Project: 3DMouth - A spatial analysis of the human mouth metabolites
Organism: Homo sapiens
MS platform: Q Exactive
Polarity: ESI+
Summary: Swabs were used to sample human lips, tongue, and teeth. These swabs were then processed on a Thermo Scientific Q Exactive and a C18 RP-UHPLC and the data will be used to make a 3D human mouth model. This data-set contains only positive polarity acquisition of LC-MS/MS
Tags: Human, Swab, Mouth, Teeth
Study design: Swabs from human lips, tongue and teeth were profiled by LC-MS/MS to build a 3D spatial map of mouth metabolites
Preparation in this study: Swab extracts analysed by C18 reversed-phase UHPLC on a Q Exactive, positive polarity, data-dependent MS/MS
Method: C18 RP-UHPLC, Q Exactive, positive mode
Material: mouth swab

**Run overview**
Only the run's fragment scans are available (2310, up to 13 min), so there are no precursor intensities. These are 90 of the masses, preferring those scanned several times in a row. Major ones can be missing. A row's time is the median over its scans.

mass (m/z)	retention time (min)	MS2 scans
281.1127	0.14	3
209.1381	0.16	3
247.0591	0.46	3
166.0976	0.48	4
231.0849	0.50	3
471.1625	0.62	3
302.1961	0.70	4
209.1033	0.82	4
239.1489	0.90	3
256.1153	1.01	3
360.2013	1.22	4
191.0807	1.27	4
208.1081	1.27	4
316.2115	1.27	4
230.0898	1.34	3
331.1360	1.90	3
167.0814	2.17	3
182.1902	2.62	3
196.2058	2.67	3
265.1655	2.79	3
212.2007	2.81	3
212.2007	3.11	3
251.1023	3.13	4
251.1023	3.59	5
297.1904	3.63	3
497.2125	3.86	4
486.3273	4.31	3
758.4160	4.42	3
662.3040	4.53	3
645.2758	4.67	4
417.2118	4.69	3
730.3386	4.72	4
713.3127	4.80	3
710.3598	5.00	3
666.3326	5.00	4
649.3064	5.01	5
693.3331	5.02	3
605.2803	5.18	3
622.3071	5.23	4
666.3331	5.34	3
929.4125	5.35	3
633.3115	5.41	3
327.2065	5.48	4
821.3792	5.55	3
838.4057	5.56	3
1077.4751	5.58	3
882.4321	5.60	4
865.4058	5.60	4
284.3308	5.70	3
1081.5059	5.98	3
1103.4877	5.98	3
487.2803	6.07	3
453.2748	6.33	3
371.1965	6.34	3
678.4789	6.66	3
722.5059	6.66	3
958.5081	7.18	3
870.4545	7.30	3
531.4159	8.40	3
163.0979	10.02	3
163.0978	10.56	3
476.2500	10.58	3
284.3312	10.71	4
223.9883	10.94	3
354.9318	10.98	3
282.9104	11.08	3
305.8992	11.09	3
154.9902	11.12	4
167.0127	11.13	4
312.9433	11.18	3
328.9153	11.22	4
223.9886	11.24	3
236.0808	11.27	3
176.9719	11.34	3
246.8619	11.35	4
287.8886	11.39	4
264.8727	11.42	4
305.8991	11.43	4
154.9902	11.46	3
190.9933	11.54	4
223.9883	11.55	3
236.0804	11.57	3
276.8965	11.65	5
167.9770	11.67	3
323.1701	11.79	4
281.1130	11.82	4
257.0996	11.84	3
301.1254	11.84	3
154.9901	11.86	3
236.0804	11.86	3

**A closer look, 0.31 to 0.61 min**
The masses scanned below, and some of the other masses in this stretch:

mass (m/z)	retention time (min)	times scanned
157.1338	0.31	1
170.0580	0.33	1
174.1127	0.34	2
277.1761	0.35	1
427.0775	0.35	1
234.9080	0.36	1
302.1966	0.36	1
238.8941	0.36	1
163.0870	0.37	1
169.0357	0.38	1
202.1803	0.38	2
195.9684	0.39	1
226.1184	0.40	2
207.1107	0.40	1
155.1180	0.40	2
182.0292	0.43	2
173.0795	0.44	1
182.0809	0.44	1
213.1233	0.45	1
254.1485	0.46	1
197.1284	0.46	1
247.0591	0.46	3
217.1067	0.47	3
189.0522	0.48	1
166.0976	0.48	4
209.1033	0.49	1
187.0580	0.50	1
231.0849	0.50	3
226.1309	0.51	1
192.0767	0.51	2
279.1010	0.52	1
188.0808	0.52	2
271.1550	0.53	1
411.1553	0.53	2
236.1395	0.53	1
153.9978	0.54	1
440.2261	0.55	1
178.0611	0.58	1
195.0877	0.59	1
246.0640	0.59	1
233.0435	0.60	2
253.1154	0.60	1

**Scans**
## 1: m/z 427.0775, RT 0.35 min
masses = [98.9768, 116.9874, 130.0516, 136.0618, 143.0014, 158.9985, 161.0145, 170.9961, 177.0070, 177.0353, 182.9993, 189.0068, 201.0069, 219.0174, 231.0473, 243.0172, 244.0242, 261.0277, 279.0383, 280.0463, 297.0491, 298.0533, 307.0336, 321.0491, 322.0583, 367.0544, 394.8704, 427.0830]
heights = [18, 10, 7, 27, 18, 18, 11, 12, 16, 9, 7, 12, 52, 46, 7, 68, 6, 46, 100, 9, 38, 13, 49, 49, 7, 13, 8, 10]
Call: Neutral losses: C2H4O2 to 367.0544. Candidate ion formulas, none certain: C12H21N4O9P2+, score 0.11.

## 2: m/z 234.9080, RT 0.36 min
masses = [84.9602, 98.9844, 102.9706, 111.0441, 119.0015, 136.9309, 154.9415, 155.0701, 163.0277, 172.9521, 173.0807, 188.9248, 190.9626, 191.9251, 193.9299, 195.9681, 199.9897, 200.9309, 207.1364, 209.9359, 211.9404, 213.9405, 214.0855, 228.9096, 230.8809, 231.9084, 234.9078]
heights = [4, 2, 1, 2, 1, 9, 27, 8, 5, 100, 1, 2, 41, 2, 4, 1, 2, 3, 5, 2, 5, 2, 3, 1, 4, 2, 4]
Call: Reads as inorganic or metal-containing ion.

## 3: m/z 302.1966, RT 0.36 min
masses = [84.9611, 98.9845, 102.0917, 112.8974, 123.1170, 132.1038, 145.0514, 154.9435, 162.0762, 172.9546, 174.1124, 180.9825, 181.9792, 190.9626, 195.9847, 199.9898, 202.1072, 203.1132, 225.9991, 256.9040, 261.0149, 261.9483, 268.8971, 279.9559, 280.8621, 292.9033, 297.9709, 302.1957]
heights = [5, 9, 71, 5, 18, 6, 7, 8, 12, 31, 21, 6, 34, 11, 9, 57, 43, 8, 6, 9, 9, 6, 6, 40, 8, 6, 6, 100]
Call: Ion formula probably C15H28NO5+. This scan alone may not settle the call.

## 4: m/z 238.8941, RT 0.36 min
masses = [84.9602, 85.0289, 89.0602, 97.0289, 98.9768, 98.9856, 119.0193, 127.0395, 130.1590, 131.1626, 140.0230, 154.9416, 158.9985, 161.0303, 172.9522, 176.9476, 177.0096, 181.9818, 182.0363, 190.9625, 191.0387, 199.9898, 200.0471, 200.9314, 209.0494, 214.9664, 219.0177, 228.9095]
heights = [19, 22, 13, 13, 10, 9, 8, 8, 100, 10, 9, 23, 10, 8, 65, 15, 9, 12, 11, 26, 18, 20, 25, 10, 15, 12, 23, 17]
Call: Reads as inorganic or metal-containing ion. This scan alone may not settle the call.

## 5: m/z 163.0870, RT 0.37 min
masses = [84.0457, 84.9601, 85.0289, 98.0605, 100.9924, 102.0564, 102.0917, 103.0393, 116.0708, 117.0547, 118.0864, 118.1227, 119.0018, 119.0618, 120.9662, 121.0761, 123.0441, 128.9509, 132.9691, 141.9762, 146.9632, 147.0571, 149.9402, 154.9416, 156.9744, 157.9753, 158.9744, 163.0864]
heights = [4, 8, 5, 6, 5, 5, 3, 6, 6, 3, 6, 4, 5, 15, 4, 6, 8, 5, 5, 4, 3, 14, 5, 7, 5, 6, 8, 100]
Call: Ion formula probably C9H11N2O+.

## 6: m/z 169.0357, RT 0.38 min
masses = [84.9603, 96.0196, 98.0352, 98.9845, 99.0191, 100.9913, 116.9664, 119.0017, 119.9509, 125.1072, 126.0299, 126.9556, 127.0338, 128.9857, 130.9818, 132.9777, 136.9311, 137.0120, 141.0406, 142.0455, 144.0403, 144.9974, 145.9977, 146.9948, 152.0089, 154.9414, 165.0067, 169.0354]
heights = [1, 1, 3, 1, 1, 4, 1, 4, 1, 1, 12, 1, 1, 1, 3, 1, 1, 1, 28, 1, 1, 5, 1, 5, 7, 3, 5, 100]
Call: Tentatively Uric acid, O=c1[nH]c(=O)c2[nH]c(O)nc2[nH]1 or a related isomer (C5H4N4O3, [M+H]+). This scan alone may not settle the call.
Fragment ions:
98.0352 = C3H4N3O+ (loss of C2HNO2)
126.0299 = C4H4N3O2+ (loss of HNCO)
141.0406 = C4H5N4O2+ (loss of CO)
169.0354 = C5H5N4O3+ (precursor)

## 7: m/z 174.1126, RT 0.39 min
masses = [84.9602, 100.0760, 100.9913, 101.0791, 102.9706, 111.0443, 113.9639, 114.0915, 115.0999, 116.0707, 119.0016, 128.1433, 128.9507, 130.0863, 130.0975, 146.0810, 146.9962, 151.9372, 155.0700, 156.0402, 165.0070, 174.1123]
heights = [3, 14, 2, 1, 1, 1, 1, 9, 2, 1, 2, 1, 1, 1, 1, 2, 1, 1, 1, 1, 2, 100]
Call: C8H16NO3+; most likely C8H15NO3 as [M+H]+. No structure assigned.
Fragment ions:
100.0760 = C5H10NO+ (loss of C3H6O2)
111.0443 = C6H7O2+
114.0915 = C6H12NO+ (loss of C2H4O2)
116.0707 = C5H10NO2+ (loss of C3H6O)
130.0863 = C6H12NO2+ (loss of C2H4O)
146.0810 = C6H12NO3+ (loss of C2H4)
174.1123 = C8H16NO3+ (precursor)

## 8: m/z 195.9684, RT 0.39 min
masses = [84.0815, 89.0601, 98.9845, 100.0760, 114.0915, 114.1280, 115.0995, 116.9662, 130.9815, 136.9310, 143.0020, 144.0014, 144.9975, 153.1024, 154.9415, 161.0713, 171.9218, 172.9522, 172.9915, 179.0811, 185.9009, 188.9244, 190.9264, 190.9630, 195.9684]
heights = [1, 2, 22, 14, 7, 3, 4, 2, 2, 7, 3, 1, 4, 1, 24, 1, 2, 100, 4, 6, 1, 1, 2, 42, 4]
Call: Reads as inorganic or metal-containing ion.

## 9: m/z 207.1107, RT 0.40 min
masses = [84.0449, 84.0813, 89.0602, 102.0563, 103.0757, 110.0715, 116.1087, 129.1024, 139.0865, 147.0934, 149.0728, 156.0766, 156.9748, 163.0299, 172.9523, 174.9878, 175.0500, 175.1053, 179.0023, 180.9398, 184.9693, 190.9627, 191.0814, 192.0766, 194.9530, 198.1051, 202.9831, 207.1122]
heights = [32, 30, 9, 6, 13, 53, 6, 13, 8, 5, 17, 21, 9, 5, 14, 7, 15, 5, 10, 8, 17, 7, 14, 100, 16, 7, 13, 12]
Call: Low-mass fragments fit 116.1087 C6H14NO+, 102.0563 C4H8NO2+, 89.0602 C4H9O2+, 84.0813 C5H10N+, 84.0449 C4H6NO+.

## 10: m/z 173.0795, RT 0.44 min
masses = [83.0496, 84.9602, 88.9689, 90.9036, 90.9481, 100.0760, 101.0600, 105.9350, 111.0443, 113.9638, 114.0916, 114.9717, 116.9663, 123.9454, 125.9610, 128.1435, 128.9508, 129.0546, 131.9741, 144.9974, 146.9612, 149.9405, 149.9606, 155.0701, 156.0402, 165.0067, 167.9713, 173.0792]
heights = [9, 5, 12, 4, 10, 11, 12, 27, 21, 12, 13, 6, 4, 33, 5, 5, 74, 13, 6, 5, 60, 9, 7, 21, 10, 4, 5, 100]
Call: Not annotated.

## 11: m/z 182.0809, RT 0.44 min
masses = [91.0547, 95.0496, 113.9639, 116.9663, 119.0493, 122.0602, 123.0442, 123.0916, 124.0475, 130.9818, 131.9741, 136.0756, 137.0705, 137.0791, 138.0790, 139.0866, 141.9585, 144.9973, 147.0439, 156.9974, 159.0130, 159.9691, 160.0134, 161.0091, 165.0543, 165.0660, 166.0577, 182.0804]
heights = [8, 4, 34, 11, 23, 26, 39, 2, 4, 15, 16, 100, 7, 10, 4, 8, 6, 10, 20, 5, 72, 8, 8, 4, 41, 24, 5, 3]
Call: Likely Tyrosine, NC(Cc1ccc(O)cc1)C(=O)O (C9H11NO3, [M+H]+). Likely class: Carboxylic acids and derivatives.
Fragment ions:
91.0547 = C7H7+ benzyl/tropylium
119.0493 = C8H7O+ (loss of CH5NO2)
122.0602 = C7H8NO+ (loss of C2H4O2)
123.0442 = C7H7O2+ (loss of C2H5NO)
136.0756 = C8H10NO+ tyrosine immonium
147.0439 = C9H7O2+ (loss of H2O + NH3)
165.0543 = C9H9O3+ (loss of NH3)
182.0804 = C9H12NO3+ (precursor)
Candidates for C9H11NO3 [M+H]+, with the chance of each:
Tyrosine, NC(Cc1ccc(O)cc1)C(=O)O 83%
not listed 17%

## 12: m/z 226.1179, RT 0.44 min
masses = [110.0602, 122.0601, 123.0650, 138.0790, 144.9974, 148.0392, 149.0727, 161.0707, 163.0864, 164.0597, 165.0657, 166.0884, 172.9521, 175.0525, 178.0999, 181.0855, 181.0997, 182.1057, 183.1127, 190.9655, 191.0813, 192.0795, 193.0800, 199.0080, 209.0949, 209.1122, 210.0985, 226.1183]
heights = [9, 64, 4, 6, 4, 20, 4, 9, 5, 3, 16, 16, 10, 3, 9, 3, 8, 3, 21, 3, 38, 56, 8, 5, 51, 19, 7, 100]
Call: Neutral losses: H2O + NH3 to 191.0813, HNCO to 183.1127.

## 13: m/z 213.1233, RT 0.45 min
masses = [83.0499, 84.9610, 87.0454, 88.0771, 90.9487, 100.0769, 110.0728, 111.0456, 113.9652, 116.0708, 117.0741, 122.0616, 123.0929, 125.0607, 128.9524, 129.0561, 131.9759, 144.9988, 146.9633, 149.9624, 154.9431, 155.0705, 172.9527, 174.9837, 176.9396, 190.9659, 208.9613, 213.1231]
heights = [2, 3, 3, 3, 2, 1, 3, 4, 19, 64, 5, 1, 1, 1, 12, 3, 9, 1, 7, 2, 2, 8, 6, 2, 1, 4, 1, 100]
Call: Tentatively Pro-Pro, O=C(O)C1CCCN1C(=O)C1CCCN1 or a related isomer (C10H16N2O3, [M+H]+). Likely class: Carboxylic acids and derivatives.
Fragment ions:
87.0454 = C4H7O2+
88.0771 = C4H10NO+
111.0456 = C6H7O2+
116.0708 = C5H10NO2+ (loss of C5H7NO)
129.0561 = C6H9O3+ (loss of C4H8N2)
213.1231 = C10H17N2O3+ (precursor)
Candidates for C10H16N2O3 [M+H]+, with the chance of each:
Pro-Pro, O=C(O)C1CCCN1C(=O)C1CCCN1 35%
not listed 65%

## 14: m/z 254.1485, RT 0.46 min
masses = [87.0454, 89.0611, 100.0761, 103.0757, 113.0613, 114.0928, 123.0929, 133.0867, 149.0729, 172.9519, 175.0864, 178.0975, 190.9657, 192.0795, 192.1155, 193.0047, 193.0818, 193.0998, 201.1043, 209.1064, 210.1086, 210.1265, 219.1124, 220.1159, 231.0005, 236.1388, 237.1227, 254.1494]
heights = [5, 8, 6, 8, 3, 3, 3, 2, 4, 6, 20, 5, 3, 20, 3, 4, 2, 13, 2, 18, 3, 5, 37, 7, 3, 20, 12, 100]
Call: Neutral losses: NH3 to 237.1227, H2O to 236.1388, H2O + NH3 to 219.1124. Candidate ion formulas, none certain: C12H20N3O3+, score 0.90. Top candidate: [M+H]+ of C12H19N3O3. Under C12H20N3O3+: fragment formulas: 237.1227 C12H17N2O3+, 236.1388 C12H18N3O2+, 219.1124 C12H15N2O2+, 201.1043 C12H13N2O+, 178.0975 C9H12N3O+, 175.0864 C10H11N2O+, 123.0929 C7H11N2+, 114.0928 C6H12NO+, 113.0613 C6H9O2+, 103.0757 C5H11O2+, 100.0761 C5H10NO+, 87.0454 C4H7O2+.

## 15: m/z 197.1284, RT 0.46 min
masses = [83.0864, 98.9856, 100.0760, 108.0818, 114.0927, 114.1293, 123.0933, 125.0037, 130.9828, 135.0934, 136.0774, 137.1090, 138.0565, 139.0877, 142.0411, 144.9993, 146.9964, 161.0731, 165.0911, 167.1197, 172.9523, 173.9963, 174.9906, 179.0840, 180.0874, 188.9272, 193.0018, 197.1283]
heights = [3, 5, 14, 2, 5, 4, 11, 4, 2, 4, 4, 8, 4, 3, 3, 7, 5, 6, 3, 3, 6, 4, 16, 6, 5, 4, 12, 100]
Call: Ion formula probably C10H17N2O2+.

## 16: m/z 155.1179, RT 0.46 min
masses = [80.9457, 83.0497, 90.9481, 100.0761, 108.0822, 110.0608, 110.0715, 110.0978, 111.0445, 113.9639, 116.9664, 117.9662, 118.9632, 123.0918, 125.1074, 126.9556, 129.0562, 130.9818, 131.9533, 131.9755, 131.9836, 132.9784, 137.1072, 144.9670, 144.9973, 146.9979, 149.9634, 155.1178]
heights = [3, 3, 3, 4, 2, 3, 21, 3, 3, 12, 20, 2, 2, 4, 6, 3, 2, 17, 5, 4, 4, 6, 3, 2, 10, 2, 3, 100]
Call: C8H15N2O+; most likely C8H14N2O as [M+H]+. No structure assigned.

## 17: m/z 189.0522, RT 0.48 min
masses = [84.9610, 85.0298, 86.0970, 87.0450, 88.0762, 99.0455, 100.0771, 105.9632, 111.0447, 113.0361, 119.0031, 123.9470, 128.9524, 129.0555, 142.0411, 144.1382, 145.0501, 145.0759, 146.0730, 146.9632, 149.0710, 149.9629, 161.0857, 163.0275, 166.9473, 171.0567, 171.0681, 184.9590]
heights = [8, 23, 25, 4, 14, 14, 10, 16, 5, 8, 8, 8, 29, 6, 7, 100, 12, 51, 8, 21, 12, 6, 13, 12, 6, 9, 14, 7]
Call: Low-mass fragments fit 99.0455 C5H7O2+, 85.0298 C4H5O2+.

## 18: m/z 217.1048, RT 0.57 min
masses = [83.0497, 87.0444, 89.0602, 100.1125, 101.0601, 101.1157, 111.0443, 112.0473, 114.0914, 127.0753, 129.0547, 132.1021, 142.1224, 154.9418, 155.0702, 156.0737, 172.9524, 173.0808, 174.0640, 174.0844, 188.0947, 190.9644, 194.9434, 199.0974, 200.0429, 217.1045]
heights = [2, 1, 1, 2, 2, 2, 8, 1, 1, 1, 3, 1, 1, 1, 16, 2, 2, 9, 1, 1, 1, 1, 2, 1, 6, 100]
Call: Ion formula probably C9H14N4NaO+. This scan alone may not settle the call.

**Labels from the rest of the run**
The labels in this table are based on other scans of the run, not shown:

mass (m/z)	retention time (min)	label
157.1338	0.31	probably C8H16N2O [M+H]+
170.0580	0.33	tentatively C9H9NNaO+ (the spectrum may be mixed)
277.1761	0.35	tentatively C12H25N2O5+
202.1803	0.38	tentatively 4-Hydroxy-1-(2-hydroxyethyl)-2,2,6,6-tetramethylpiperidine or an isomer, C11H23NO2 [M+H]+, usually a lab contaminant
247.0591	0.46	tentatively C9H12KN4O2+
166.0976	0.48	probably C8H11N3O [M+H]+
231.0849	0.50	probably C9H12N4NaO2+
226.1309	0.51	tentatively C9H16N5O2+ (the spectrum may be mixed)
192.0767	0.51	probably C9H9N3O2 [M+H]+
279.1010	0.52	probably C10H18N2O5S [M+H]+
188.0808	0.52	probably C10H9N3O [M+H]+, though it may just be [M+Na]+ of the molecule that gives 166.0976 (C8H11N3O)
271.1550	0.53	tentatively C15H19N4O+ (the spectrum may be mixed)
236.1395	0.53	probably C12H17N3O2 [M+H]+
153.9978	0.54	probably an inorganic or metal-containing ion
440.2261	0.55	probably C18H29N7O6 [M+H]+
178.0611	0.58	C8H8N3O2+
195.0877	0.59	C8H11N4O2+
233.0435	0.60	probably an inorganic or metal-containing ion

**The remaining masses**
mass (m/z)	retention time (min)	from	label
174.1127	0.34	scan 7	probably C8H15NO3 [M+H]+
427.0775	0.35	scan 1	unassigned
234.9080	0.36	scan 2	probably an inorganic or metal-containing ion
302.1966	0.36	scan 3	tentatively C15H28NO5+
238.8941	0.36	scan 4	probably an inorganic or metal-containing ion
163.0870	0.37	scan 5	tentatively C9H11N2O+
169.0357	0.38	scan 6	tentatively Uric acid or an isomer, C5H4N4O3 [M+H]+
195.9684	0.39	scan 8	probably an inorganic or metal-containing ion
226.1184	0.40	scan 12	unassigned
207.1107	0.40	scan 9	unassigned
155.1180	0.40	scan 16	probably C8H14N2O [M+H]+
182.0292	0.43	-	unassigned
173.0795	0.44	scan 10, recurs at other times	unassigned (perhaps background, or a peak's tail)
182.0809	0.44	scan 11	likely Tyrosine, C9H11NO3 [M+H]+
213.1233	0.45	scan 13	tentatively Pro-Pro or an isomer, C10H16N2O3 [M+H]+
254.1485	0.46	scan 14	unassigned
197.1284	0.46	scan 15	tentatively C10H17N2O2+
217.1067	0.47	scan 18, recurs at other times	tentatively C9H14N4NaO+ (perhaps background, or a peak's tail)
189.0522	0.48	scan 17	unassigned
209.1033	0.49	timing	probably [M+NH4]+ of the molecule that gives 192.0767 (C9H9N3O2)
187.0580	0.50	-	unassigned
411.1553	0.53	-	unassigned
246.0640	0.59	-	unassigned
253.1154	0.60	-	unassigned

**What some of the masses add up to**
- At 0.51 min, 2 masses probably come from one molecule, C9H9N3O2: 192.0767 [M+H]+ and 209.1033 [M+NH4]+.